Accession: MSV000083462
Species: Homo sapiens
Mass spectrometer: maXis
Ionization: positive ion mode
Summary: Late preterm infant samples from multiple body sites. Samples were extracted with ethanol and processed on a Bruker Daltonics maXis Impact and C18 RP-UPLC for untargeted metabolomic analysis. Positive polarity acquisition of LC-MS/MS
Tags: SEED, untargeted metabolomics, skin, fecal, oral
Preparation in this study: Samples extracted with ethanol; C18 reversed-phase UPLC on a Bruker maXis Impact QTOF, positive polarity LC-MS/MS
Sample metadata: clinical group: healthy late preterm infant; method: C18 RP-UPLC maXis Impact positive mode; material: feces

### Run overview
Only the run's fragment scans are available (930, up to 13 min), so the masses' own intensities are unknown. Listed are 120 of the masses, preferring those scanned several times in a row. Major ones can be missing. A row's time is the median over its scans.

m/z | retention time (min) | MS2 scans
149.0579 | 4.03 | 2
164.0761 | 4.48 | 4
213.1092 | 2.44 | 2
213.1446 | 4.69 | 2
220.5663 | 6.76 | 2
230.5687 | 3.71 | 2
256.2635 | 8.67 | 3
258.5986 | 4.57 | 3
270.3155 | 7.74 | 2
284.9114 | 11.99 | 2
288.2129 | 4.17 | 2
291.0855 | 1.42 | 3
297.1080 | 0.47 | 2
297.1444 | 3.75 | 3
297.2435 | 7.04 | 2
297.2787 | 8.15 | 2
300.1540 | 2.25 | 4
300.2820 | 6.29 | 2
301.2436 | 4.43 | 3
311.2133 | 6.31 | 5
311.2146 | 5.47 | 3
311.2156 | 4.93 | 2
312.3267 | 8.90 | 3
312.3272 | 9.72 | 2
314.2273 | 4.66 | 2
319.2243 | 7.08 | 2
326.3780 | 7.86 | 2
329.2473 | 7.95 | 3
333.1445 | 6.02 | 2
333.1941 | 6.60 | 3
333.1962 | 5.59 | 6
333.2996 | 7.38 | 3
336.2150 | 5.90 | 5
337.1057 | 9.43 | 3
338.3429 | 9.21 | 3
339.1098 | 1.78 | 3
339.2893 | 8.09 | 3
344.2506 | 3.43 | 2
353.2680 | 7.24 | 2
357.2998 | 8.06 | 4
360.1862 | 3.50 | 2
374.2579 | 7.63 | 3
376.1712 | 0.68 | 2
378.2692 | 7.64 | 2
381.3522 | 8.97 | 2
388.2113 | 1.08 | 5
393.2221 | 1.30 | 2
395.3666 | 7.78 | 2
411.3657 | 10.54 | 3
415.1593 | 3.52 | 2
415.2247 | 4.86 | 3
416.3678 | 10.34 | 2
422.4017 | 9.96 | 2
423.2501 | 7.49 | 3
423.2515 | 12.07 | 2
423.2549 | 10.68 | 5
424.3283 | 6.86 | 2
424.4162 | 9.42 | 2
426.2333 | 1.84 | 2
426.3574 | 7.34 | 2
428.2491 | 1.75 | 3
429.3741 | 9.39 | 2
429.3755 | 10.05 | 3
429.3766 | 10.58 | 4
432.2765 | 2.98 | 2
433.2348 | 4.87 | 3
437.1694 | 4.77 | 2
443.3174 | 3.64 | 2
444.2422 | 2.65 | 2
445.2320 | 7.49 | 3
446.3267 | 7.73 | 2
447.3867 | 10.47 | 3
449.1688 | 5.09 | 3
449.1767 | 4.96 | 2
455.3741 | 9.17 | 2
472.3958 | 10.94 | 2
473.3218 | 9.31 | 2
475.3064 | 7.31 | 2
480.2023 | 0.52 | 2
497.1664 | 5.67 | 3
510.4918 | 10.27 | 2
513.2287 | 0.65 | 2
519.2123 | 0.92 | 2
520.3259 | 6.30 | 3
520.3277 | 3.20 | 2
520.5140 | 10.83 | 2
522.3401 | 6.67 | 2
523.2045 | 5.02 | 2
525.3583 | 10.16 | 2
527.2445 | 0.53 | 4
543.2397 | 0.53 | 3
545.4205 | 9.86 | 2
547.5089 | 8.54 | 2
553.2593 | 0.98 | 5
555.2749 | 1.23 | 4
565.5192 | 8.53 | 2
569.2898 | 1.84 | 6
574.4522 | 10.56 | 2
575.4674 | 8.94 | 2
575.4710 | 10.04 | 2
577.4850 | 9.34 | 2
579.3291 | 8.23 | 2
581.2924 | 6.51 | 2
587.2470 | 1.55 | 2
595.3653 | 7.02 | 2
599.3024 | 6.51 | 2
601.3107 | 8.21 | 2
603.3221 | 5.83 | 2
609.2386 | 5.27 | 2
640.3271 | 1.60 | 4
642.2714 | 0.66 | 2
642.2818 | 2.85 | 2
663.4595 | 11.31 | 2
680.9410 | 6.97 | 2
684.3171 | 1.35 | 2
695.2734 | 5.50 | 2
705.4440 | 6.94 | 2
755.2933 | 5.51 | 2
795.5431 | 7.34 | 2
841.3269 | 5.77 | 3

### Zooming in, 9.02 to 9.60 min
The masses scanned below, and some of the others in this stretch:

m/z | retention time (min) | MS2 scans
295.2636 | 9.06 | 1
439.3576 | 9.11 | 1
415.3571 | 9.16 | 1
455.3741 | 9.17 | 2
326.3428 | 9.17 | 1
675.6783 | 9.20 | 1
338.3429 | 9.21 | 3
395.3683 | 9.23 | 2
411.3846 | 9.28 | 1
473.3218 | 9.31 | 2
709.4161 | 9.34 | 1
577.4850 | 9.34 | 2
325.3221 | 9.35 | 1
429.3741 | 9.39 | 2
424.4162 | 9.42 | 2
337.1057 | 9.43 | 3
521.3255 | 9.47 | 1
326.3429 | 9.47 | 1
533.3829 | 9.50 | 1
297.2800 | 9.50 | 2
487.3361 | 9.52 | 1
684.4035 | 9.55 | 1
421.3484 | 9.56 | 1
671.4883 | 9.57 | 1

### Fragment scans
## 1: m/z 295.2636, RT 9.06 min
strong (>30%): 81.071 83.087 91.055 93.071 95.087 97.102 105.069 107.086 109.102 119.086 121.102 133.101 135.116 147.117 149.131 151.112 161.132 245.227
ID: Composition C19H35O2+; not identified further. Class: Fatty Acyls.
Peak formulas, by exact mass: 81.071: C6H9+; 83.087: C6H11+; 91.055: C7H7+; 93.071: C7H9+; 97.102: C7H13+; 107.086: C8H11+; 109.102: C8H13+; 119.086: C9H11+; 121.102: C9H13+; 133.101: C10H13+; 135.116: C10H15+; 147.117: C11H15+; 151.112: C10H15O+; 161.132: C12H17+; 245.227: C18H29+

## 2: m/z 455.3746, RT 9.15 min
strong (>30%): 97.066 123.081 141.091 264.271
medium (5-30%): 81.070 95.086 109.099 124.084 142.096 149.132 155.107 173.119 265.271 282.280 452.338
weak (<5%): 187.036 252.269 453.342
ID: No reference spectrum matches. Formula: undetermined. By mass alone: 155.107 C9H15O2+, 149.132 C11H17+, 95.086 C7H11+, 81.070 C6H9+.

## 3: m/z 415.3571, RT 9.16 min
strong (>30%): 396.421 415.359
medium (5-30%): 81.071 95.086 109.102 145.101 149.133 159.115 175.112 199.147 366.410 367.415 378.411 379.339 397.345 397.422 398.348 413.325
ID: Composition C28H47O2+; not identified further. A better scan would help confirm this.

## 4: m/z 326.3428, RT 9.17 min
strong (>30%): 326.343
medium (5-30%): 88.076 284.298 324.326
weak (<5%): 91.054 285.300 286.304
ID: Composition C21H44NO+; not identified further. A better scan would help confirm this.

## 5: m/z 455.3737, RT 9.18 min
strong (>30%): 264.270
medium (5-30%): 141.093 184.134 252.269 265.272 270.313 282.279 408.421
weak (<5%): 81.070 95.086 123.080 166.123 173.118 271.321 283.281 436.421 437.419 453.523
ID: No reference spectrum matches. Formula candidates: C28H47N4O+ 0.08.

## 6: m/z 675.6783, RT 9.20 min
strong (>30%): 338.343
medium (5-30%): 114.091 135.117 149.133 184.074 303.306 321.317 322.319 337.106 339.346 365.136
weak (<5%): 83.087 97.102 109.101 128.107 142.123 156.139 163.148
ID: Composition C44H87N2O2+; not identified further. Class: Fatty Acyls.
Peak formulas, by exact mass: 83.087: C6H11+; 97.102: C7H13+; 114.091: C6H12NO+; 128.107: C7H14NO+; 135.117: C10H15+; 142.123: C8H16NO+; 149.133: C11H17+; 156.139: C9H18NO+; 303.306: C22H39+; 321.317: C22H41O+; 338.343: C22H44NO+

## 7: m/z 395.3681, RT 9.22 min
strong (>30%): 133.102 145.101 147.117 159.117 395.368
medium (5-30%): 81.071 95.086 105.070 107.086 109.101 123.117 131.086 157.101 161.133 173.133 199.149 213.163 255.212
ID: Tentative composition C29H47+. Class: Steroids and steroid derivatives.
Peak formulas, by exact mass: 95.086: C7H11+; 105.070: C8H9+; 107.086: C8H11+; 109.101: C8H13+; 123.117: C9H15+; 131.086: C10H11+; 133.102: C10H13+; 145.101: C11H13+; 147.117: C11H15+; 157.101: C12H13+; 159.117: C12H15+; 161.133: C12H17+; 173.133: C13H17+; 199.149: C15H19+; 213.163: C16H21+; 255.212: C19H27+; 395.368: C29H47+ (precursor)
Possible structures (probability): 0.19 Ikshusterol, CCC(CCC(C)C1CCC2C3C(O)C=C4CC(O)CCC4(C)C3CCC12C)C(C)C as [M+H-2H2O]+; 0.04 Stigmast-4-ene-3,6-diol, CCC(CCC(C)C1CCC2C3CC(O)C4=CC(O)CCC4(C)C3CCC12C)C(C)C as [M+H-2H2O]+; 0.04 CCC(CCC(C)C1CCC2C3C=CC4=CC=CCC4(C)C3CCC12C)C(C)C as [M+H]+; 0.73 other

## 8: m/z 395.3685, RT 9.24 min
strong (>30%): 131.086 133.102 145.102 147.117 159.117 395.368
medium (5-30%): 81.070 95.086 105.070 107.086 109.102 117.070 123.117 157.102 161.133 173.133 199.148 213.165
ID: Tentative composition C29H47+. Class: Steroids and steroid derivatives.
Peak formulas, by exact mass: 81.070: C6H9+; 95.086: C7H11+; 105.070: C8H9+; 107.086: C8H11+; 109.102: C8H13+; 117.070: C9H9+; 123.117: C9H15+; 131.086: C10H11+; 133.102: C10H13+; 145.102: C11H13+; 147.117: C11H15+; 157.102: C12H13+; 159.117: C12H15+; 161.133: C12H17+; 173.133: C13H17+; 199.148: C15H19+; 213.165: C16H21+; 395.368: C29H47+ (precursor)
Possible structures (probability): 0.19 Ikshusterol, CCC(CCC(C)C1CCC2C3C(O)C=C4CC(O)CCC4(C)C3CCC12C)C(C)C as [M+H-2H2O]+; 0.04 Stigmast-4-ene-3,6-diol, CCC(CCC(C)C1CCC2C3CC(O)C4=CC(O)CCC4(C)C3CCC12C)C(C)C as [M+H-2H2O]+; 0.04 CCC(CCC(C)C1CCC2C3C=CC4=CC=CCC4(C)C3CCC12C)C(C)C as [M+H]+; 0.73 other

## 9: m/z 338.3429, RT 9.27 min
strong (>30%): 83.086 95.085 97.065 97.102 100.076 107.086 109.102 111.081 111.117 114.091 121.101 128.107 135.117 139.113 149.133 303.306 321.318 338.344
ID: [M+H]+ of FA 22:1 amide, C22H43NO; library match, given at the level the spectrum supports. Double-bond position and branching are not determined. Belongs to fatty acid amide.
Peak formulas, by exact mass: 83.086: C6H11+; 95.085: C7H11+; 97.065: C6H9O+; 97.102: C7H13+; 100.076: C5H10NO+; 107.086: C8H11+; 109.102: C8H13+; 111.081: C7H11O+; 111.117: C8H15+; 114.091: C6H12NO+; 121.101: C9H13+; 128.107: C7H14NO+; 135.117: C10H15+; 139.113: C9H15O+; 149.133: C11H17+; 303.306: C22H39+ (H2O + NH3 lost); 338.344: C22H44NO+ (precursor)

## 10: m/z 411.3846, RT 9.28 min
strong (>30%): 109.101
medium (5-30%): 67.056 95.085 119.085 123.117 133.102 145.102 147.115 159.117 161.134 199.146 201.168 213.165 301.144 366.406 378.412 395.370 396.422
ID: Ion C26H51O3+, likely [M+H]+ of C26H50O3; structure open. A better scan would help confirm this.
Peak formulas, by exact mass: 95.085: C7H11+; 109.101: C8H13+; 119.085: C9H11+; 123.117: C9H15+; 133.102: C10H13+; 145.102: C11H13+; 159.117: C12H15+

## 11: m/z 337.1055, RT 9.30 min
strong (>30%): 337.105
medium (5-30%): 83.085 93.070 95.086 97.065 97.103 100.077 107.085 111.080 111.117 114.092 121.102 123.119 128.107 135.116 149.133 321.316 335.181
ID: Tentative composition C18H18NaO5+. A better scan would help confirm this.

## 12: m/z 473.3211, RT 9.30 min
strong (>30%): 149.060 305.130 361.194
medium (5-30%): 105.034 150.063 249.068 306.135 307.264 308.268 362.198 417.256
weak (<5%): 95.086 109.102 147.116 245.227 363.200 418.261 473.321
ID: Ion C29H46O3P+, likely [M+H]+ of C29H45O3P; structure open. A better scan would help confirm this.
Peak formulas, by exact mass: 95.086: C7H11+; 249.068: C13H14O3P+; 305.130: C17H22O3P+; 361.194: C21H30O3P+; 417.256: C25H38O3P+ (C4H8 lost); 473.321: C29H46O3P+ (precursor)
Possible structures for C29H45O3P [M+H]+ (probability): 0.18 CC(C)(C)c1ccc(OP(C)(=O)Oc2ccc(C(C)(C)C)cc2C(C)(C)C)c(C(C)(C)C)c1; 0.10 bis(2,4-ditert-butylphenyl) methyl phosphite, COP(Oc1ccc(C(C)(C)C)cc1C(C)(C)C)Oc1ccc(C(C)(C)C)cc1C(C)(C)C; 0.08 Cc1cc(C(C)(C)C)c(OP(O)Oc2ccc(C(C)(C)C)cc2C(C)(C)C)c(C(C)(C)C)c1; 0.64 other

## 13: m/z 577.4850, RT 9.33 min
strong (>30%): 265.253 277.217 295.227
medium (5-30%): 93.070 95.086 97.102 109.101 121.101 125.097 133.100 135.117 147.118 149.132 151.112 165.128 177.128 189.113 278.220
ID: Tentative composition C36H65O5+.
Peak formulas, by exact mass: 93.070: C7H9+; 95.086: C7H11+; 97.102: C7H13+; 109.101: C8H13+; 121.101: C9H13+; 125.097: C8H13O+; 133.100: C10H13+; 135.117: C10H15+; 147.118: C11H15+; 149.132: C11H17+; 151.112: C10H15O+; 165.128: C11H17O+; 177.128: C12H17O+; 189.113: C9H17O4+; 265.253: C18H33O+; 277.217: C18H29O2+; 295.227: C18H31O3+

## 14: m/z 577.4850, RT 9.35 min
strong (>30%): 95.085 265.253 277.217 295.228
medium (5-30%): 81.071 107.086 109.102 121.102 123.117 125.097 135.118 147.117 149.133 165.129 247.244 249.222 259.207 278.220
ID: Tentative composition C36H65O5+.
Peak formulas, by exact mass: 95.085: C7H11+; 107.086: C8H11+; 109.102: C8H13+; 121.102: C9H13+; 123.117: C9H15+; 125.097: C8H13O+; 135.118: C10H15+; 147.117: C11H15+; 149.133: C11H17+; 247.244: C18H31+; 249.222: C17H29O+; 259.207: C18H27O+; 265.253: C18H33O+; 277.217: C18H29O2+; 295.228: C18H31O3+

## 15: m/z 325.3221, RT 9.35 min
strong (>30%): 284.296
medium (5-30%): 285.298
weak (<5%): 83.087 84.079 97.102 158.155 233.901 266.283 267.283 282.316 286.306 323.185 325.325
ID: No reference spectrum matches. Formula candidates: C20H41N2O+ 0.69. If right, neutral C20H40N2O, [M+H]+. Under C20H41N2O+: peaks explained: 284.296 C18H38NO+, 266.283 C18H36N+.

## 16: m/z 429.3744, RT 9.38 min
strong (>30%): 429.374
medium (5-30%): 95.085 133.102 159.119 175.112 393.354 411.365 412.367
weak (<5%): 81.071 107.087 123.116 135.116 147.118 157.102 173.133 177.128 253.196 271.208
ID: [M+H]+ of C29H48O2; a weak lead is CCC(CCC(C)C1CCC2C3C(=O)C=C4CC(O)CCC4(C)C3CCC12C)C(C)C or something close to it. Class: Steroids and steroid derivatives.
Peak formulas, by exact mass: 81.071: C6H9+; 95.085: C7H11+; 107.087: C8H11+; 123.116: C9H15+; 133.102: C10H13+; 135.116: C10H15+; 147.118: C11H15+; 157.102: C12H13+; 173.133: C13H17+; 175.112: C12H15O+; 177.128: C12H17O+; 411.365: C29H47O+ (H2O lost); 429.374: C29H49O2+ (precursor)
Possible structures for C29H48O2 [M+H]+ (probability): 0.24 CCC(CCC(C)C1CCC2C3C(=O)C=C4CC(O)CCC4(C)C3CCC12C)C(C)C; 0.10 6alpha-hydroxystigmast-4-en-3-one, CCC(CCC(C)C1CCC2C3CC(O)C4=CC(=O)CCC4(C)C3CCC12C)C(C)C; 0.05 CCC(CCC(C)C1CCC2C3C(C=O)=C4CC(O)CCC4(C)C3CCC12C)C(C)C; 0.61 other

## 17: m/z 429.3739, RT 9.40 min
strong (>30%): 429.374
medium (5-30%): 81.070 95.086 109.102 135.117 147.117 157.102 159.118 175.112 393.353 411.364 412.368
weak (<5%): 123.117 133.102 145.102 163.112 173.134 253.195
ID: [M+H]+ of C29H48O2; a weak lead is CCC(CCC(C)C1CCC2C3C(=O)C=C4CC(O)CCC4(C)C3CCC12C)C(C)C or something close to it. Class: Steroids and steroid derivatives.
Peak formulas, by exact mass: 81.070: C6H9+; 95.086: C7H11+; 109.102: C8H13+; 123.117: C9H15+; 133.102: C10H13+; 135.117: C10H15+; 147.117: C11H15+; 157.102: C12H13+; 159.118: C12H15+; 163.112: C11H15O+; 175.112: C12H15O+; 393.353: C29H45+ (2 H2O lost); 411.364: C29H47O+ (H2O lost); 429.374: C29H49O2+ (precursor)
Possible structures for C29H48O2 [M+H]+ (probability): 0.24 CCC(CCC(C)C1CCC2C3C(=O)C=C4CC(O)CCC4(C)C3CCC12C)C(C)C; 0.10 6alpha-hydroxystigmast-4-en-3-one, CCC(CCC(C)C1CCC2C3CC(O)C4=CC(=O)CCC4(C)C3CCC12C)C(C)C; 0.05 CCC(CCC(C)C1CCC2C3C(C=O)=C4CC(O)CCC4(C)C3CCC12C)C(C)C; 0.61 other

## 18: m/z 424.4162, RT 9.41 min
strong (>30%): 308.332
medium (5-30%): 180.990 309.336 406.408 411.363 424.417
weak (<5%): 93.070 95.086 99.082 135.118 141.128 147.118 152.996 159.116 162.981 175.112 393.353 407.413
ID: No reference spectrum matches. Formula candidates: C27H54NO2+ 0.90. If right, neutral C27H53NO2, [M+H]+. Under C27H54NO2+: assigned ions: 308.332 C21H42N+, 141.128 C9H17O+.

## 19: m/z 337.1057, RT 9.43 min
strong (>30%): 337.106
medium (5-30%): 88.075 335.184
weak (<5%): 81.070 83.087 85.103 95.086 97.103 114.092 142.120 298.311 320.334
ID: Tentative composition C18H18NaO5+. A better scan would help confirm this.

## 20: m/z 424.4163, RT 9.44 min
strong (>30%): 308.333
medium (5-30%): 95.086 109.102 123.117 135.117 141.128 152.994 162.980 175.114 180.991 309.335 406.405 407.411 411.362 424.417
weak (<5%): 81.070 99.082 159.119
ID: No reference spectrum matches. Formula candidates: C27H54NO2+ 0.90. If right, neutral C27H53NO2, [M+H]+. Under C27H54NO2+: assigned ions: 406.405 C27H52NO+, 308.333 C21H42N+, 141.128 C9H17O+, 135.117 C10H15+, 123.117 C9H15+, 109.102 C8H13+, 99.082 C6H11O+, 95.086 C7H11+, 81.070 C6H9+. Mass differences fit H2O to 406.405.

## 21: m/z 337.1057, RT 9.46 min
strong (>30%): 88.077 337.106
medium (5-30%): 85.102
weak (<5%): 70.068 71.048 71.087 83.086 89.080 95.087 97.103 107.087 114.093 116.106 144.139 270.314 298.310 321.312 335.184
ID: Tentative composition C18H18NaO5+. A better scan would help confirm this.

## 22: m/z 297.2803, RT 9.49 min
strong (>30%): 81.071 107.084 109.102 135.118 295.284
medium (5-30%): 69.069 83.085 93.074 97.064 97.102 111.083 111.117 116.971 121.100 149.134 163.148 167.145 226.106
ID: Composition C19H37O2+; not identified further. A better scan would help confirm this.

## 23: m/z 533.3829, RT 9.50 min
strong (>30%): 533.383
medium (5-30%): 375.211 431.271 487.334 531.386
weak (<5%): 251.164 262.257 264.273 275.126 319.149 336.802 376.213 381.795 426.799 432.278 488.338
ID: Tentative composition C30H54NaO6+. Another ion of the same compound would help confirm this.

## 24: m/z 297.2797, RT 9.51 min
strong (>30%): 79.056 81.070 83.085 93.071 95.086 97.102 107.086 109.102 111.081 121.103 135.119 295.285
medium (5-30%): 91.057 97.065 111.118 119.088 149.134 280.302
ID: Composition C19H37O2+; not identified further. A better scan would help confirm this.

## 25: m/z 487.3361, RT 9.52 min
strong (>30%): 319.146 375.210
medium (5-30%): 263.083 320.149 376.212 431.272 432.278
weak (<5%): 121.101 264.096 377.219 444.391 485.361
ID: Ion C30H48O3P+, likely [M+H]+ of C30H47O3P; structure open. Class: Benzene and substituted derivatives.
Peak formulas, by exact mass: 263.083: C14H16O3P+; 319.146: C18H24O3P+; 375.210: C22H32O3P+; 431.272: C26H40O3P+ (C4H8 lost)
Possible structures for C30H47O3P [M+H]+ (probability): 0.08 CCP(=O)(Oc1ccc(C(C)(C)C)cc1C(C)(C)C)Oc1ccc(C(C)(C)C)cc1C(C)(C)C (in silico); 0.06 bis(2,4-ditert-butyl-6-methylphenyl) hydrogen phosphite, Cc1cc(C(C)(C)C)cc(C(C)(C)C)c1OP(O)Oc1c(C)cc(C(C)(C)C)cc1C(C)(C)C; 0.04 bis(2,4-ditert-butylphenyl) ethyl phosphite, CCOP(Oc1ccc(C(C)(C)C)cc1C(C)(C)C)Oc1ccc(C(C)(C)C)cc1C(C)(C)C; 0.04 bis(2,6-ditert-butyl-4-methylphenyl) hydrogen phosphite, Cc1cc(C(C)(C)C)c(OP(O)Oc2c(C(C)(C)C)cc(C)cc2C(C)(C)C)c(C(C)(C)C)c1; 0.78 other

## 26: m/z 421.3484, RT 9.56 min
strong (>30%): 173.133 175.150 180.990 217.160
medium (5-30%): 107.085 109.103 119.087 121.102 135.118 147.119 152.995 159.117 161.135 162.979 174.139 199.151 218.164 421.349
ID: Composition C30H45O+; not identified further. A better scan would help confirm this.
Peak formulas, by exact mass: 107.085: C8H11+; 121.102: C9H13+; 159.117: C12H15+; 173.133: C13H17+; 217.160: C15H21O+; 421.349: C30H45O+ (precursor)

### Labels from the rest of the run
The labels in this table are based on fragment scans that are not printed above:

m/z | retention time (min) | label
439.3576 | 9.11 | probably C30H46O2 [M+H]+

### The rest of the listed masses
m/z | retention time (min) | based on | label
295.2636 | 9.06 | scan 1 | C19H35O2+
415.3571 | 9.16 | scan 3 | probably C28H47O2+
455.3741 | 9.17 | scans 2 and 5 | unlabelled
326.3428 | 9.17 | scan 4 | probably C21H44NO+
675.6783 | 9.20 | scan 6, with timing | probably [2M+H]+ of the molecule that gives 338.3429 (putatively FA 22:1 amide), usually a lab contaminant
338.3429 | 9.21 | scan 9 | putatively FA 22:1 amide, C22H43NO [M+H]+, usually a lab contaminant
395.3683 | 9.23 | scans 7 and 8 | tentatively C29H47+
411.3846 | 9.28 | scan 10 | probably C26H50O3 [M+H]+
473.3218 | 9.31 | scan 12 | probably C29H45O3P [M+H]+
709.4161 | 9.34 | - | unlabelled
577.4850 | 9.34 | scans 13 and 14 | tentatively C36H65O5+
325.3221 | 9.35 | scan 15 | unlabelled
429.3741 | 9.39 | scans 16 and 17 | tentatively CCC(CCC(C)C1CCC2C3C(=O)C=C4CC(O)CCC4(C)C3CCC12C)C(C)C or an isomer, C29H48O2 [M+H]+
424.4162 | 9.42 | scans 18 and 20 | unlabelled
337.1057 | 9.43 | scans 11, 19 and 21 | tentatively C18H18NaO5+
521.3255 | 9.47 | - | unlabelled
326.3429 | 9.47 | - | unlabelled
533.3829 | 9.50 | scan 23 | tentatively C30H54NaO6+
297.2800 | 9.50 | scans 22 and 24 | probably C19H37O2+
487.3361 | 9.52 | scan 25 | probably C30H47O3P [M+H]+
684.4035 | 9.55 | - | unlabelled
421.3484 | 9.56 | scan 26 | probably C30H45O+
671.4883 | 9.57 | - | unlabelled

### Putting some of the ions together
- At 9.21 min, 2 masses probably come from one molecule, putatively FA 22:1 amide (C22H43NO), usually a lab contaminant: 338.3429 [M+H]+ and 675.6783 [2M+H]+.